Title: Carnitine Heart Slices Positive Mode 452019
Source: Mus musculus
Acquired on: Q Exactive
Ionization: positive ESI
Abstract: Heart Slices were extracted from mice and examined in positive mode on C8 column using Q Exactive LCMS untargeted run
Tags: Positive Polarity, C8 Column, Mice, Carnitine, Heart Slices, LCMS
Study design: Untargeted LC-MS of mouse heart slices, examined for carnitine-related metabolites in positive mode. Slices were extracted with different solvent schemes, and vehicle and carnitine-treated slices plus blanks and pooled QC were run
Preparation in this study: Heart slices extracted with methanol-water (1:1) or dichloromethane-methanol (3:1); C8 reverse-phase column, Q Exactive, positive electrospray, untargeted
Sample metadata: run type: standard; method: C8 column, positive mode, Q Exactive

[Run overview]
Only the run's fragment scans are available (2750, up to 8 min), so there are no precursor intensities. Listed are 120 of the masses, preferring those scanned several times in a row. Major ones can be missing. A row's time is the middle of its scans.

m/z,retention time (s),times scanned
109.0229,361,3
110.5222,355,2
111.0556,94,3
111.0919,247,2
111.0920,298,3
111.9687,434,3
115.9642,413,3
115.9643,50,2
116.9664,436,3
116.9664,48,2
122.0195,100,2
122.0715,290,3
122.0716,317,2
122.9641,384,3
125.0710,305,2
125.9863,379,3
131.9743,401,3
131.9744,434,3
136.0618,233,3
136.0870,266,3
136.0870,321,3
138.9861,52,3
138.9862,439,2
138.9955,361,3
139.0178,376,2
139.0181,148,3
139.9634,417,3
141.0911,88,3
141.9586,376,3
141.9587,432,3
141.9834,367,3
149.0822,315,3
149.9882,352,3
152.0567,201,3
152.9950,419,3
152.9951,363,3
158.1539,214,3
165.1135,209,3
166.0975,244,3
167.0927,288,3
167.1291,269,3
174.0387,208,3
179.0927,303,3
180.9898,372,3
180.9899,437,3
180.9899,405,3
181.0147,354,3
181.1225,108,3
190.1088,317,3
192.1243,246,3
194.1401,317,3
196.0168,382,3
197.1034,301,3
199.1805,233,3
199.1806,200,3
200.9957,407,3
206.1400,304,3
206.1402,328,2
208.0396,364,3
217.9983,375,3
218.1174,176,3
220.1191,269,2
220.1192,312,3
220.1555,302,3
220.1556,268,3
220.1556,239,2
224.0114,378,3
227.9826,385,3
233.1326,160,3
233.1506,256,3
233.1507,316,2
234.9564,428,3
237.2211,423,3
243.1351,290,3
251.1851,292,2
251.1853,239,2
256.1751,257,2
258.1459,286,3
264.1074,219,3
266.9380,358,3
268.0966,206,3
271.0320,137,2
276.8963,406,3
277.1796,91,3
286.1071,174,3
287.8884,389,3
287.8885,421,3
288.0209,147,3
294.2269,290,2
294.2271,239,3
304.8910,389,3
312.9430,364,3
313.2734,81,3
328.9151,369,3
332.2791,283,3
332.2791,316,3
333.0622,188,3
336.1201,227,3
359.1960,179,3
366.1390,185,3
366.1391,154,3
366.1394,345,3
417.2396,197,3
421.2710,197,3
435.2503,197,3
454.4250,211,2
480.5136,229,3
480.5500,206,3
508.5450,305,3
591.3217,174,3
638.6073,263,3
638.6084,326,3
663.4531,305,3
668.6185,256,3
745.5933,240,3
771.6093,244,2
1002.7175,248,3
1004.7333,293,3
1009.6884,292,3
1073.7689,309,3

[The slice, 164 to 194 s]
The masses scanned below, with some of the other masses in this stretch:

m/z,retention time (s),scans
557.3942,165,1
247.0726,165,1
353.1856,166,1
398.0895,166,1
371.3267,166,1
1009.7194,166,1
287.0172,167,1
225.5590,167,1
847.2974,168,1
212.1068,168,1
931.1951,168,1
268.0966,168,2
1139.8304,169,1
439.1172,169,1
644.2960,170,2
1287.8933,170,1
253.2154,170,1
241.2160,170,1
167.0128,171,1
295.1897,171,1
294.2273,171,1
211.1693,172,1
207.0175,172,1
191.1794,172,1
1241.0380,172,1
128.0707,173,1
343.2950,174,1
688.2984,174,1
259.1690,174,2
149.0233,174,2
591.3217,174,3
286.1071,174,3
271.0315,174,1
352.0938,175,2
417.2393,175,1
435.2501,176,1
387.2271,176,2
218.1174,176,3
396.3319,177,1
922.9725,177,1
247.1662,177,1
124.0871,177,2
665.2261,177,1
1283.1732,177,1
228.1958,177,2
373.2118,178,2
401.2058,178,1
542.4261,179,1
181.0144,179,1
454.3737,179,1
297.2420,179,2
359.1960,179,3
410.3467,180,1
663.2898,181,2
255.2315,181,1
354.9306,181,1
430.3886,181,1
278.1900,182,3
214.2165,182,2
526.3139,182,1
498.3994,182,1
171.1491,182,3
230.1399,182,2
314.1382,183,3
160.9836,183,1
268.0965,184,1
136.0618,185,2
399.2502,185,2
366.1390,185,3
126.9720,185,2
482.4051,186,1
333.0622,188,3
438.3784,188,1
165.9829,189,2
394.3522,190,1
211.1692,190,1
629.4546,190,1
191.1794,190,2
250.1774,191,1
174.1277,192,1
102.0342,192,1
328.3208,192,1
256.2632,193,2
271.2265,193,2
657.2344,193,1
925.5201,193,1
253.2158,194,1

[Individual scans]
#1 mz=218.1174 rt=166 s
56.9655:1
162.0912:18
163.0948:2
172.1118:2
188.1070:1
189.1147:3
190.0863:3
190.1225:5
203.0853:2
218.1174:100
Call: Ion C13H16NO2+, likely [M+H]+ of C13H15NO2; structure open.
Possible structures for C13H15NO2 [M+H]+ (probability): O=Cc1cc2c3c(c1O)CCCN3CCC2 (0.49) | O=CC1CCN2CCCc3c(O)ccc1c32 (0.03) | not listed (0.48)
Annotated peaks: 162.0912: C10H12NO+ loss of C3H4O | 172.1118: C12H14N+ loss of CH2O2 | 188.1070: C12H14NO+ loss of CH2O | 189.1147: C12H15NO+• | 190.0863: C11H12NO2+ loss of C2H4 | 190.1225: C12H16NO+ loss of CO | 218.1174: C13H16NO2+ (precursor)

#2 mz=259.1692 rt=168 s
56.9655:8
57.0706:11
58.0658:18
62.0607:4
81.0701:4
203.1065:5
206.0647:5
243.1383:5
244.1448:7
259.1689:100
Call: Ion formula probably C17H23O2+. A better scan would help confirm this.

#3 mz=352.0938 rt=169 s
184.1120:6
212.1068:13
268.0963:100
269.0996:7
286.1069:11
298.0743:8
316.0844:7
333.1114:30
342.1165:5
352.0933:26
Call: [M+K]+ of C18H19NO4: Coumarin 314, CCOC(=O)c1cc2cc3c4c(c2oc1=O)CCCN4CCC3.
Possible structures for C18H19NO4 [M+K]+ (probability): Coumarin 314, CCOC(=O)c1cc2cc3c4c(c2oc1=O)CCCN4CCC3 (0.95) | not listed (0.05)
Annotated peaks: 184.1120: C13H14N+ loss of C5H5KO4 | 212.1068: C14H14NO+ loss of C4H5KO3 | 268.0963: C16H14NO3+ loss of C2H5KO | 286.1069: C16H16NO4+ loss of C2H3K | 352.0933: C18H19KNO4+ (precursor)

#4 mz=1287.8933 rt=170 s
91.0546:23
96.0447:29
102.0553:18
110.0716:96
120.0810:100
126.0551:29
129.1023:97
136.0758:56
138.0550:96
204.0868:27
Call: By mass alone: 138.0550 C7H8NO2+, 136.0758 C8H10NO+, 129.1023 C6H13N2O+, 126.0551 C6H8NO2+, 120.0810 C8H10N+, 110.0716 C5H8N3+, 102.0553 C4H8NO2+, 96.0447 C5H6NO+, 91.0546 C7H7+. Often a marker: 136.0758 (tyrosine immonium), 120.0810 (phenylalanine immonium), 110.0716 (histidine immonium); isomers are possible. No confident formula. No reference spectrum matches.

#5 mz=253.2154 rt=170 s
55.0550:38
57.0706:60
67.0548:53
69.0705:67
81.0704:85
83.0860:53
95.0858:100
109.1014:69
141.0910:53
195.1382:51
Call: The ion is C16H29O2+. Likely class: Fatty Acyls.
Annotated peaks: 55.0550: C4H7+ loss of C12H22O2 | 57.0706: C4H9+ loss of C12H20O2 | 67.0548: C5H7+ loss of C11H22O2 | 69.0705: C5H9+ loss of C11H20O2 | 81.0704: C6H9+ loss of C10H20O2 | 83.0860: C6H11+ loss of C10H18O2 | 95.0858: C7H11+ loss of C9H18O2 | 109.1014: C8H13+ loss of C8H16O2 | 141.0910: C8H13O2+ loss of C8H16 | 195.1382: C12H19O2+ loss of C4H10

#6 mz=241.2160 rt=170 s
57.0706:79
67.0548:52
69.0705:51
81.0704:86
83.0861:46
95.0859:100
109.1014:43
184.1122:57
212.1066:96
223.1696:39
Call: Ion C15H29O2+, likely [M+H]+ of C15H28O2; structure open.
Annotated peaks: 57.0706: C4H9+ loss of C11H20O2 | 67.0548: C5H7+ loss of C10H22O2 | 69.0705: C5H9+ loss of C10H20O2 | 81.0704: C6H9+ loss of C9H20O2 | 83.0861: C6H11+ loss of C9H18O2 | 95.0859: C7H11+ loss of C8H18O2 | 109.1014: C8H13+ loss of C7H16O2

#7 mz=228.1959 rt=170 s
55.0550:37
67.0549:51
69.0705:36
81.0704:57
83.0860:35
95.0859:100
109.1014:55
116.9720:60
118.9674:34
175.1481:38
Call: The ion is C13H26NO2+.
Annotated peaks: 55.0550: C4H7+ loss of C9H19NO2 | 67.0549: C5H7+ loss of C8H19NO2 | 69.0705: C5H9+ loss of C8H17NO2 | 81.0704: C6H9+ loss of C7H17NO2 | 83.0860: C6H11+ loss of C7H15NO2 | 95.0859: C7H11+ loss of C6H15NO2 | 109.1014: C8H13+ loss of C5H13NO2 | 175.1481: C13H19+ loss of 2 H2O + NH3

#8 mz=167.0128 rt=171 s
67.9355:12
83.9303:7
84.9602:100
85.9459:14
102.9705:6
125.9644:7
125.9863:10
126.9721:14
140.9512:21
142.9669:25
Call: Reads as inorganic or metal-containing ion.

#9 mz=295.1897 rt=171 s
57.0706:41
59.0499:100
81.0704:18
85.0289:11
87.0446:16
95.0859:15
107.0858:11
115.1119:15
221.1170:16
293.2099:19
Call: Ion formula probably C17H27O4+.
Annotated peaks: 57.0706: C4H9+ | 59.0499: C3H7O+ | 81.0704: C6H9+ | 85.0289: C4H5O2+ | 87.0446: C4H7O2+ | 95.0859: C7H11+ | 107.0858: C8H11+ loss of C9H16O4 | 115.1119: C7H15O+ loss of C10H12O3 | 221.1170: C13H17O3+ loss of C4H10O

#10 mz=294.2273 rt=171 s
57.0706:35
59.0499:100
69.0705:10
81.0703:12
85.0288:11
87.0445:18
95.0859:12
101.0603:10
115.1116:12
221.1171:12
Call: Ion C14H32NO5+, likely [M+NH4]+ of C14H28O5; structure open.
Annotated peaks: 57.0706: C4H9+ | 59.0499: C3H7O+ | 69.0705: C5H9+ | 81.0703: C6H9+ | 85.0288: C4H5O2+ | 87.0445: C4H7O2+ | 95.0859: C7H11+ | 101.0603: C5H9O2+ | 115.1116: C7H15O+ loss of C7H17NO4

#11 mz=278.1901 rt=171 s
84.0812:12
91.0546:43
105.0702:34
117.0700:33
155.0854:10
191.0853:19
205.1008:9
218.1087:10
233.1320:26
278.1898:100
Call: The ion is C20H24N+. Likely class: Dibenzocycloheptenes.
Annotated peaks: 84.0812: C5H10N+ loss of C15H14 | 91.0546: C7H7+ loss of C13H17N | 105.0702: C8H9+ loss of C12H15N | 117.0700: C9H9+ loss of C11H15N | 155.0854: C12H11+ loss of C8H13N | 191.0853: C15H11+ loss of C5H13N | 205.1008: C16H13+ loss of C4H11N | 218.1087: C17H14+• | 233.1320: C18H17+ loss of C2H7N | 278.1898: C20H24N+ (precursor)

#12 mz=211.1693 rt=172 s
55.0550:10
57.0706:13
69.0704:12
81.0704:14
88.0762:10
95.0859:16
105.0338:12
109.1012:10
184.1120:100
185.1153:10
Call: Ion C13H23O2+, likely [M+H]+ of C13H22O2; structure open. Some main peaks are unassigned, so the spectrum may be mixed.

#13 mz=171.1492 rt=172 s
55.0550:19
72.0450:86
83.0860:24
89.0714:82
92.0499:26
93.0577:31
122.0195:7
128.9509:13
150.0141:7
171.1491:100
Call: Ion C9H19N2O+, likely [M+H]+ of C9H18N2O; structure open.
Annotated peaks: 55.0550: C4H7+ loss of C5H12N2O | 72.0450: C3H6NO+ loss of C6H13N | 83.0860: C6H11+ loss of C3H8N2O | 89.0714: C3H9N2O+ loss of C6H10 | 92.0499: C6H6N+ | 93.0577: C6H7N+• | 171.1491: C9H19N2O+ (precursor)

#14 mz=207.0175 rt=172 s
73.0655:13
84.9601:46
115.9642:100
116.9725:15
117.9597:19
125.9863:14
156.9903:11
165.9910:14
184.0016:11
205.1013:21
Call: Reads as inorganic or metal-containing ion. A better scan would help confirm this.

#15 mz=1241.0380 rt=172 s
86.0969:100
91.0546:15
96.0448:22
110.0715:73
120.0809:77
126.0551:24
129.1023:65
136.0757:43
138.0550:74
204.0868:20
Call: By mass alone: 138.0550 C7H8NO2+, 136.0757 C8H10NO+, 129.1023 C6H13N2O+, 126.0551 C6H8NO2+, 120.0809 C8H10N+, 110.0715 C5H8N3+, 96.0448 C5H6NO+, 91.0546 C7H7+, 86.0969 C5H12N+. Often a marker: 136.0757 (tyrosine immonium), 120.0809 (phenylalanine immonium), 110.0715 (histidine immonium); isomers are possible. No confident formula. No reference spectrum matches.

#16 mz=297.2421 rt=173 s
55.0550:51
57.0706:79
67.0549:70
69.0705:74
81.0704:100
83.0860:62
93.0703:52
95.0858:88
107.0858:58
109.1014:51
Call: The ion is C18H33O3+.
Annotated peaks: 55.0550: C4H7+ | 57.0706: C4H9+ | 67.0549: C5H7+ | 69.0705: C5H9+ | 81.0704: C6H9+ | 83.0860: C6H11+ | 93.0703: C7H9+ | 95.0858: C7H11+ | 107.0858: C8H11+ loss of C10H22O3 | 109.1014: C8H13+ loss of C10H20O3

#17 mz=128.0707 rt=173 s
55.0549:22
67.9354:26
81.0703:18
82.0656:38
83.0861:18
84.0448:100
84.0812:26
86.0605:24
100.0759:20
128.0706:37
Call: The ion is C6H10NO2+.
Annotated peaks: 55.0549: C4H7+ loss of C2H3NO2 | 82.0656: C5H8N+ loss of CH2O2 | 84.0448: C4H6NO+ loss of C2H4O | 84.0812: C5H10N+ loss of CO2 | 86.0605: C4H8NO+ loss of C2H2O | 100.0759: C5H10NO+ loss of CO | 128.0706: C6H10NO2+ (precursor)

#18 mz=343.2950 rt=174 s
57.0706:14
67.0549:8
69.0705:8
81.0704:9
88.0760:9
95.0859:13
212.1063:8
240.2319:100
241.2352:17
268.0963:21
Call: The ion is C19H39N2O3+.
Annotated peaks: 57.0706: C4H9+ | 67.0549: C5H7+ | 69.0705: C5H9+ | 81.0704: C6H9+ | 88.0760: C4H10NO+ | 95.0859: C7H11+ | 240.2319: C15H30NO+ loss of C4H9NO2

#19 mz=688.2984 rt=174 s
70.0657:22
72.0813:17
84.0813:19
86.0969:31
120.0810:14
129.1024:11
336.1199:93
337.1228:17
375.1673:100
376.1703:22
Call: By mass alone: 129.1024 C6H13N2O+, 120.0810 C8H10N+, 86.0969 C5H12N+, 84.0813 C5H10N+, 72.0813 C4H10N+. Often a marker: 84.0813 (lysine or pipecolate immonium); isomers are possible. No confident formula. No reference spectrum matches.

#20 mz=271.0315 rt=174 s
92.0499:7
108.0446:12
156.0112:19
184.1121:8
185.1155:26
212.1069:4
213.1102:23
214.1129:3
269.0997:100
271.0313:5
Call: The ion is C9H11N4O2S2+. Some main peaks are unassigned, so the spectrum may be mixed.

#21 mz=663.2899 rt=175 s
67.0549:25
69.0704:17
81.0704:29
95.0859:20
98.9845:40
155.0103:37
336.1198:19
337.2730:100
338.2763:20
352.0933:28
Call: By mass alone: 95.0859 C7H11+, 81.0704 C6H9+. No confident formula. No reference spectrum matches.

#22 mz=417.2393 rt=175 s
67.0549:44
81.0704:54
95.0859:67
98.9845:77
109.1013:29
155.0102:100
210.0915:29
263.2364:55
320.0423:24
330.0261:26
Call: Ion formula probably C21H38O6P+.
Possible structures for C21H37O6P [M+H]+ (probability): CPA(18:2(9Z,12Z)/0:0), CCCCCC=CCC=CCCCCCCCC(=O)OCC1COP(=O)(O)O1 (0.43) | not listed (0.57)
Annotated peaks: 67.0549: C5H7+ | 81.0704: C6H9+ | 95.0859: C7H11+ | 98.9845: H4O4P+ | 109.1013: C8H13+ | 155.0102: C3H8O5P+ | 263.2364: C18H31O+ loss of C3H7O5P

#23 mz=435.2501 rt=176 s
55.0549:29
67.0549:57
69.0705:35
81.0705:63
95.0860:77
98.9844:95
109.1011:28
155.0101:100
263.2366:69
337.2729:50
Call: Ion C21H40O7P+, likely [M+H]+ of C21H39O7P; structure open.
Annotated peaks: 55.0549: C4H7+ | 67.0549: C5H7+ | 69.0705: C5H9+ | 81.0705: C6H9+ | 95.0860: C7H11+ | 98.9844: H4O4P+ | 109.1011: C8H13+ | 155.0101: C3H8O5P+ | 263.2366: C18H31O+ loss of C3H9O6P | 337.2729: C21H37O3+ loss of H3PO4

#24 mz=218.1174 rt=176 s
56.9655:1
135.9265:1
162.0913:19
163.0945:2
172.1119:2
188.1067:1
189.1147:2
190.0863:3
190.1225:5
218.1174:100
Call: Ion C13H16NO2+, likely [M+H]+ of C13H15NO2; structure open.
Possible structures for C13H15NO2 [M+H]+ (probability): O=Cc1cc2c3c(c1O)CCCN3CCC2 (0.41) | O=CC1CCN2CCCc3c(O)ccc1c32 (0.04) | not listed (0.55)
Annotated peaks: 162.0913: C10H12NO+ loss of C3H4O | 172.1119: C12H14N+ loss of CH2O2 | 188.1067: C12H14NO+ loss of CH2O | 190.0863: C11H12NO2+ loss of C2H4 | 190.1225: C12H16NO+ loss of CO | 218.1174: C13H16NO2+ (precursor)

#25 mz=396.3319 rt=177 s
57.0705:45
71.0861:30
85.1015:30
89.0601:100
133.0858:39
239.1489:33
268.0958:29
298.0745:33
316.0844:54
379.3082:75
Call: Ion formula probably C20H46NO6+.
Possible structures for C20H42O6 [M+NH4]+ (probability): 2-[2-[2-[2-(2-decoxyethoxy)ethoxy]ethoxy]ethoxy]ethanol, CCCCCCCCCCOCCOCCOCCOCCOCCO (0.29) | CC(C)CCCCCCCOCCOCCOCCOCCOCCO (0.05) | CCCCCC(C)CCCOCCOCCOCCOCCOCCO (0.04) | CCCCCCCC(C)COCCOCCOCCOCCOCCO (0.03) | not listed (0.59)
Annotated peaks: 57.0705: C4H9+ | 71.0861: C5H11+ | 85.1015: C6H13+ | 89.0601: C4H9O2+ | 133.0858: C6H13O3+ | 239.1489: C10H23O6+ loss of C10H23N

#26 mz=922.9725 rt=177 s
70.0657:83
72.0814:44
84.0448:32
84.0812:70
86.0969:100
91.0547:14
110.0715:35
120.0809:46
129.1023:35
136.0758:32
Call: By mass alone: 136.0758 C8H10NO+, 129.1023 C6H13N2O+, 120.0809 C8H10N+, 110.0715 C5H8N3+, 91.0547 C7H7+, 86.0969 C5H12N+, 84.0812 C5H10N+, 84.0448 C4H6NO+. Often a marker: 136.0758 (tyrosine immonium), 120.0809 (phenylalanine immonium), 110.0715 (histidine immonium); isomers are possible. No confident formula. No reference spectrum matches.

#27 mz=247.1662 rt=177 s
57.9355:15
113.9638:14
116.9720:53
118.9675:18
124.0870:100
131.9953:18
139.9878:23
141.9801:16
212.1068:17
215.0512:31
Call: Ion formula probably C12H19N6+. A better scan would help confirm this. Some main peaks are unassigned, so the spectrum may be mixed.

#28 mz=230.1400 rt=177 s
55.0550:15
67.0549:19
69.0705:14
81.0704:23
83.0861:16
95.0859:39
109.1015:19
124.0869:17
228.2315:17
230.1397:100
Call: Ion C12H16N5+, likely [M+H]+ of C12H15N5; structure open.
Possible structures for C12H15N5 [M+H]+ (probability): Cc1cc(Nc2cc(C)nc(C)n2)nc(C)n1 (0.18) | Cc1cc(C)nc(Nc2nc(C)cc(C)n2)n1 (0.09) | not listed (0.73)
Annotated peaks: 55.0550: C4H7+ loss of C8H9N5 | 67.0549: C5H7+ loss of C7H9N5 | 69.0705: C5H9+ loss of C7H7N5 | 81.0704: C6H9+ loss of C6H7N5 | 83.0861: C6H11+ loss of C6H5N5 | 95.0859: C7H11+ loss of C5H5N5 | 109.1015: C8H13+ loss of C4H3N5 | 124.0869: C6H10N3+ loss of C6H6N2 | 230.1397: C12H16N5+ (precursor)

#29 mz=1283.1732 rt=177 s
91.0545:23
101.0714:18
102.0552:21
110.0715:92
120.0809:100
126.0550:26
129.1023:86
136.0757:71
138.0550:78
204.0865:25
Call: By mass alone: 138.0550 C7H8NO2+, 136.0757 C8H10NO+, 129.1023 C6H13N2O+, 126.0550 C6H8NO2+, 120.0809 C8H10N+, 110.0715 C5H8N3+, 102.0552 C4H8NO2+, 101.0714 C4H9N2O+, 91.0545 C7H7+. Often a marker: 136.0757 (tyrosine immonium), 120.0809 (phenylalanine immonium), 110.0715 (histidine immonium); isomers are possible. No confident formula. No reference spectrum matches.

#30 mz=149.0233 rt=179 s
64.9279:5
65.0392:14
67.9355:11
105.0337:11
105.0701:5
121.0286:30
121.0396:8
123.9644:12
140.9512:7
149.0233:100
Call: The ion is C8H5O3+.
Annotated peaks: 65.0392: C5H5+ loss of C3O3 | 105.0337: C7H5O+ loss of CO2 | 121.0286: C7H5O2+ loss of CO | 149.0233: C8H5O3+ (precursor)

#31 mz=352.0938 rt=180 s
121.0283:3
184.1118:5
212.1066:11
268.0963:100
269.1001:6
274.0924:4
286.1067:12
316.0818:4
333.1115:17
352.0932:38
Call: [M+K]+ of C18H19NO4: Coumarin 314, CCOC(=O)c1cc2cc3c4c(c2oc1=O)CCCN4CCC3.
Possible structures for C18H19NO4 [M+K]+ (probability): Coumarin 314, CCOC(=O)c1cc2cc3c4c(c2oc1=O)CCCN4CCC3 (0.93) | not listed (0.07)
Annotated peaks: 184.1118: C13H14N+ loss of C5H5KO4 | 212.1066: C14H14NO+ loss of C4H5KO3 | 268.0963: C16H14NO3+ loss of C2H5KO | 286.1067: C16H16NO4+ loss of C2H3K | 352.0932: C18H19KNO4+ (precursor)

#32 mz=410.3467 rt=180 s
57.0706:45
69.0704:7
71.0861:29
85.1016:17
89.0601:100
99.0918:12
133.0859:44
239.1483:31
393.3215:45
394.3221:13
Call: Tentatively 2-[2-[2-[2-(2-undecoxyethoxy)ethoxy]ethoxy]ethoxy]ethanol, CCCCCCCCCCCOCCOCCOCCOCCOCCO or a related isomer (C21H44O6, [M+NH4]+).
Annotated peaks: 57.0706: C4H9+ | 69.0704: C5H9+ | 71.0861: C5H11+ | 85.1016: C6H13+ | 239.1483: C10H23O6+ loss of C11H25N | 393.3215: C21H45O6+ loss of NH3

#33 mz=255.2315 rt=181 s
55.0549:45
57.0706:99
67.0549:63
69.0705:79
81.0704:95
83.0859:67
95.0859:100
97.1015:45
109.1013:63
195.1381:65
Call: The ion is C16H31O2+.
Annotated peaks: 55.0549: C4H7+ | 57.0706: C4H9+ loss of C12H22O2 | 67.0549: C5H7+ loss of C11H24O2 | 69.0705: C5H9+ loss of C11H22O2 | 81.0704: C6H9+ loss of C10H22O2 | 83.0859: C6H11+ loss of C10H20O2 | 95.0859: C7H11+ loss of C9H20O2 | 97.1015: C7H13+ loss of C9H18O2 | 109.1013: C8H13+ loss of C8H18O2

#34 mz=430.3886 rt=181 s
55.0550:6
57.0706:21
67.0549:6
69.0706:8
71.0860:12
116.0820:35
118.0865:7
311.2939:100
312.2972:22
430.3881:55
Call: The ion is C25H52NO4+.
Possible structures for C25H52NO4 [M]+ (probability): bis(2-hydroxyethyl)-methyl-(2-octadecanoyloxyethyl)azanium, CCCCCCCCCCCCCCCCCC(=O)OCC[N+](C)(CCO)CCO (0.36) | not listed (0.64)
Annotated peaks: 55.0550: C4H7+ | 57.0706: C4H9+ | 67.0549: C5H7+ | 69.0706: C5H9+ | 71.0860: C5H11+ | 311.2939: C20H39O2+ loss of C5H13NO2 | 430.3881: C25H52NO4+ (precursor)

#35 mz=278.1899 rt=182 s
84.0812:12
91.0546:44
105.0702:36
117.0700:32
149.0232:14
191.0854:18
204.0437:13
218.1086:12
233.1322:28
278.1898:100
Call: The ion is C20H24N+.
Annotated peaks: 84.0812: C5H10N+ loss of C15H14 | 91.0546: C7H7+ loss of C13H17N | 105.0702: C8H9+ loss of C12H15N | 117.0700: C9H9+ loss of C11H15N | 191.0854: C15H11+ loss of C5H13N | 218.1086: C17H14+• | 233.1322: C18H17+ loss of C2H7N | 278.1898: C20H24N+ (precursor)

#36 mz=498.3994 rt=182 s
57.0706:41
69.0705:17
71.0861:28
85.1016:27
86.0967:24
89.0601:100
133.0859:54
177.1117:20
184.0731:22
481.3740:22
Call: The ion is C25H56NO8+.
Annotated peaks: 57.0706: C4H9+ | 69.0705: C5H9+ | 71.0861: C5H11+ | 85.1016: C6H13+ | 89.0601: C4H9O2+ | 133.0859: C6H13O3+ | 177.1117: C8H17O4+ | 481.3740: C25H53O8+ loss of NH3

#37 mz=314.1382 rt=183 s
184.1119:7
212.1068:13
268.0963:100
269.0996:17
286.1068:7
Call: The ion is C18H20NO4+.
Annotated peaks: 184.1119: C13H14N+ loss of C5H6O4 | 212.1068: C14H14NO+ loss of C4H6O3 | 268.0963: C16H14NO3+ loss of C2H6O | 286.1068: C16H16NO4+ loss of C2H4

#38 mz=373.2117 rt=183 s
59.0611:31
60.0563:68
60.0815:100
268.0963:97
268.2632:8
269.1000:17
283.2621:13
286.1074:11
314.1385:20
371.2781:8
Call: Neutral losses: C3H9N to 314.1385. No confident formula. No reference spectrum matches.

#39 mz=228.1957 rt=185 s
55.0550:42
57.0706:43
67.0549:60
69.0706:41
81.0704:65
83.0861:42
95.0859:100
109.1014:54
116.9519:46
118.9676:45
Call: The ion is C13H26NO2+.
Annotated peaks: 55.0550: C4H7+ loss of C9H19NO2 | 57.0706: C4H9+ loss of C9H17NO2 | 67.0549: C5H7+ loss of C8H19NO2 | 69.0706: C5H9+ loss of C8H17NO2 | 81.0704: C6H9+ loss of C7H17NO2 | 83.0861: C6H11+ loss of C7H15NO2 | 95.0859: C7H11+ loss of C6H15NO2 | 109.1014: C8H13+ loss of C5H13NO2

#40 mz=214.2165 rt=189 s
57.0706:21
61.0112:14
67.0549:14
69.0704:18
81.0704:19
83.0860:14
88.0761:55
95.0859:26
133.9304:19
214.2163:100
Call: The ion is C13H28NO+.
Annotated peaks: 57.0706: C4H9+ loss of C9H19NO | 67.0549: C5H7+ | 69.0704: C5H9+ loss of C8H19NO | 81.0704: C6H9+ | 83.0860: C6H11+ loss of C7H17NO | 88.0761: C4H10NO+ loss of C9H18 | 95.0859: C7H11+ | 214.2163: C13H28NO+ (precursor)

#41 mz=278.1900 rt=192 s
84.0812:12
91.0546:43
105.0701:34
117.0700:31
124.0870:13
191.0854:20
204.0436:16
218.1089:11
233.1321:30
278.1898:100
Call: The ion is C20H24N+. Likely class: Dibenzocycloheptenes.
Annotated peaks: 84.0812: C5H10N+ loss of C15H14 | 91.0546: C7H7+ loss of C13H17N | 105.0701: C8H9+ loss of C12H15N | 117.0700: C9H9+ loss of C11H15N | 191.0854: C15H11+ loss of C5H13N | 218.1089: C17H14+• | 233.1321: C18H17+ loss of C2H7N | 278.1898: C20H24N+ (precursor)

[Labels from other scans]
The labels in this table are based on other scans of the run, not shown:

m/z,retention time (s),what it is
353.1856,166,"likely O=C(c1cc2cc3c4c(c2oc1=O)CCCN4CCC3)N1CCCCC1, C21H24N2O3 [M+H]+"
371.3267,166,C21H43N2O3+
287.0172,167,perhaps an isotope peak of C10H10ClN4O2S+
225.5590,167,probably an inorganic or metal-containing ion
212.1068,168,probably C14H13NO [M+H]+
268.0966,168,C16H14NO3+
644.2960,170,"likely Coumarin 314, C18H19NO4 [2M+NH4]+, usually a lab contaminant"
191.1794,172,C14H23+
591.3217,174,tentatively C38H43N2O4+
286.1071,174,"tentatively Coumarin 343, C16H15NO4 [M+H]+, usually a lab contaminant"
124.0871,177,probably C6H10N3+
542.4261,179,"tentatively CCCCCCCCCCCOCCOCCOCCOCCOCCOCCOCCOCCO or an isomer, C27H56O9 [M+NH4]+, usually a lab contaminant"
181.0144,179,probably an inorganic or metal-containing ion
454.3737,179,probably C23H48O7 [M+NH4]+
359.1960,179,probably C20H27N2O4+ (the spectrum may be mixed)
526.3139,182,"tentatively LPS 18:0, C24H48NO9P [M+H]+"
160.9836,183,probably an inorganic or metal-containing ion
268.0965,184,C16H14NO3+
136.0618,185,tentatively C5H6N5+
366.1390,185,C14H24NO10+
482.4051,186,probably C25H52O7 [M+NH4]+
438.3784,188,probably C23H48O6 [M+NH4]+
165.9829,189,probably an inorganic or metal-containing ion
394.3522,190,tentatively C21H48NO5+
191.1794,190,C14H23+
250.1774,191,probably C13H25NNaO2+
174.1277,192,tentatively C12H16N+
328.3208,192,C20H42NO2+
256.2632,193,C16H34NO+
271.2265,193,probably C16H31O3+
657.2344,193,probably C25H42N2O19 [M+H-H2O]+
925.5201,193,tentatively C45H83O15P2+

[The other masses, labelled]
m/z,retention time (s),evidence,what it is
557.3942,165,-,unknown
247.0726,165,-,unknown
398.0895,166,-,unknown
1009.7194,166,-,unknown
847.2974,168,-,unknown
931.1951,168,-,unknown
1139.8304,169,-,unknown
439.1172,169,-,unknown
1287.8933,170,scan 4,unknown
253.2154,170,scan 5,C16H29O2+
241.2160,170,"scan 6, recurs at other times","probably C15H28O2 [M+H]+ (perhaps background, or a peak's tail)"
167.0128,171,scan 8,probably an inorganic or metal-containing ion
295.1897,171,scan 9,tentatively C17H27O4+
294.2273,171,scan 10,probably C14H28O5 [M+NH4]+
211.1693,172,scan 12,probably C13H22O2 [M+H]+ (the spectrum may be mixed)
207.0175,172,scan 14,probably an inorganic or metal-containing ion
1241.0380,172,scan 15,unknown
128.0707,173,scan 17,C6H10NO2+
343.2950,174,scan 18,C19H39N2O3+
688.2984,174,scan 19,unknown
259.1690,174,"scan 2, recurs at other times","tentatively C17H23O2+ (perhaps background, or a peak's tail)"
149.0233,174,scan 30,C8H5O3+
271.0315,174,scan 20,probably C9H11N4O2S2+ (the spectrum may be mixed)
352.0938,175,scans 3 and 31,"Coumarin 314, C18H19NO4 [M+K]+, usually a lab contaminant"
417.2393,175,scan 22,tentatively C21H38O6P+
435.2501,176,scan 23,probably C21H39O7P [M+H]+
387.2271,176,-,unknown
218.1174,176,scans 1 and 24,probably C13H15NO2 [M+H]+
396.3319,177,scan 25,tentatively C20H46NO6+
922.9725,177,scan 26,unknown
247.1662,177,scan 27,tentatively C12H19N6+ (the spectrum may be mixed)
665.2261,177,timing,"probably [2M+K]+ of the molecule that gives 352.0938 (Coumarin 314), usually a lab contaminant"
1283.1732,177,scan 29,unknown
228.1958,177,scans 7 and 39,C13H26NO2+
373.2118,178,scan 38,unknown
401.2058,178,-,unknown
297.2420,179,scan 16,C18H33O3+
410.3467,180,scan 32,"tentatively 2-[2-[2-[2-(2-undecoxyethoxy)ethoxy]ethoxy]ethoxy]ethanol or an isomer, C21H44O6 [M+NH4]+, usually a lab contaminant"
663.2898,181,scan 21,unknown
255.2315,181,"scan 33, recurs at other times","C16H31O2+ (perhaps background, or a peak's tail)"
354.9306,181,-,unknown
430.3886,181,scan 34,C25H52NO4+
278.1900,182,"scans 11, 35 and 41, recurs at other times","C20H24N+ (perhaps background, or a peak's tail)"
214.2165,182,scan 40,C13H28NO+
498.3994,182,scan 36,C25H56NO8+
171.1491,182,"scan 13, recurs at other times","probably C9H18N2O [M+H]+ (perhaps background, or a peak's tail)"
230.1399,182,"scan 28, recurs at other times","probably C12H15N5 [M+H]+ (perhaps background, or a peak's tail)"
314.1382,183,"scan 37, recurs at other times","C18H20NO4+ (perhaps background, or a peak's tail)"
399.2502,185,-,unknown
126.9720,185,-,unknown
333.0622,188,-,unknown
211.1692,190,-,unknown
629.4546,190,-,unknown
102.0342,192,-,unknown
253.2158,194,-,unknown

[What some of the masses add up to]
- At 175 s, 2 masses probably come from one molecule, Coumarin 314 (C18H19NO4), usually a lab contaminant: 352.0938 [M+K]+ and 665.2261 [2M+K]+.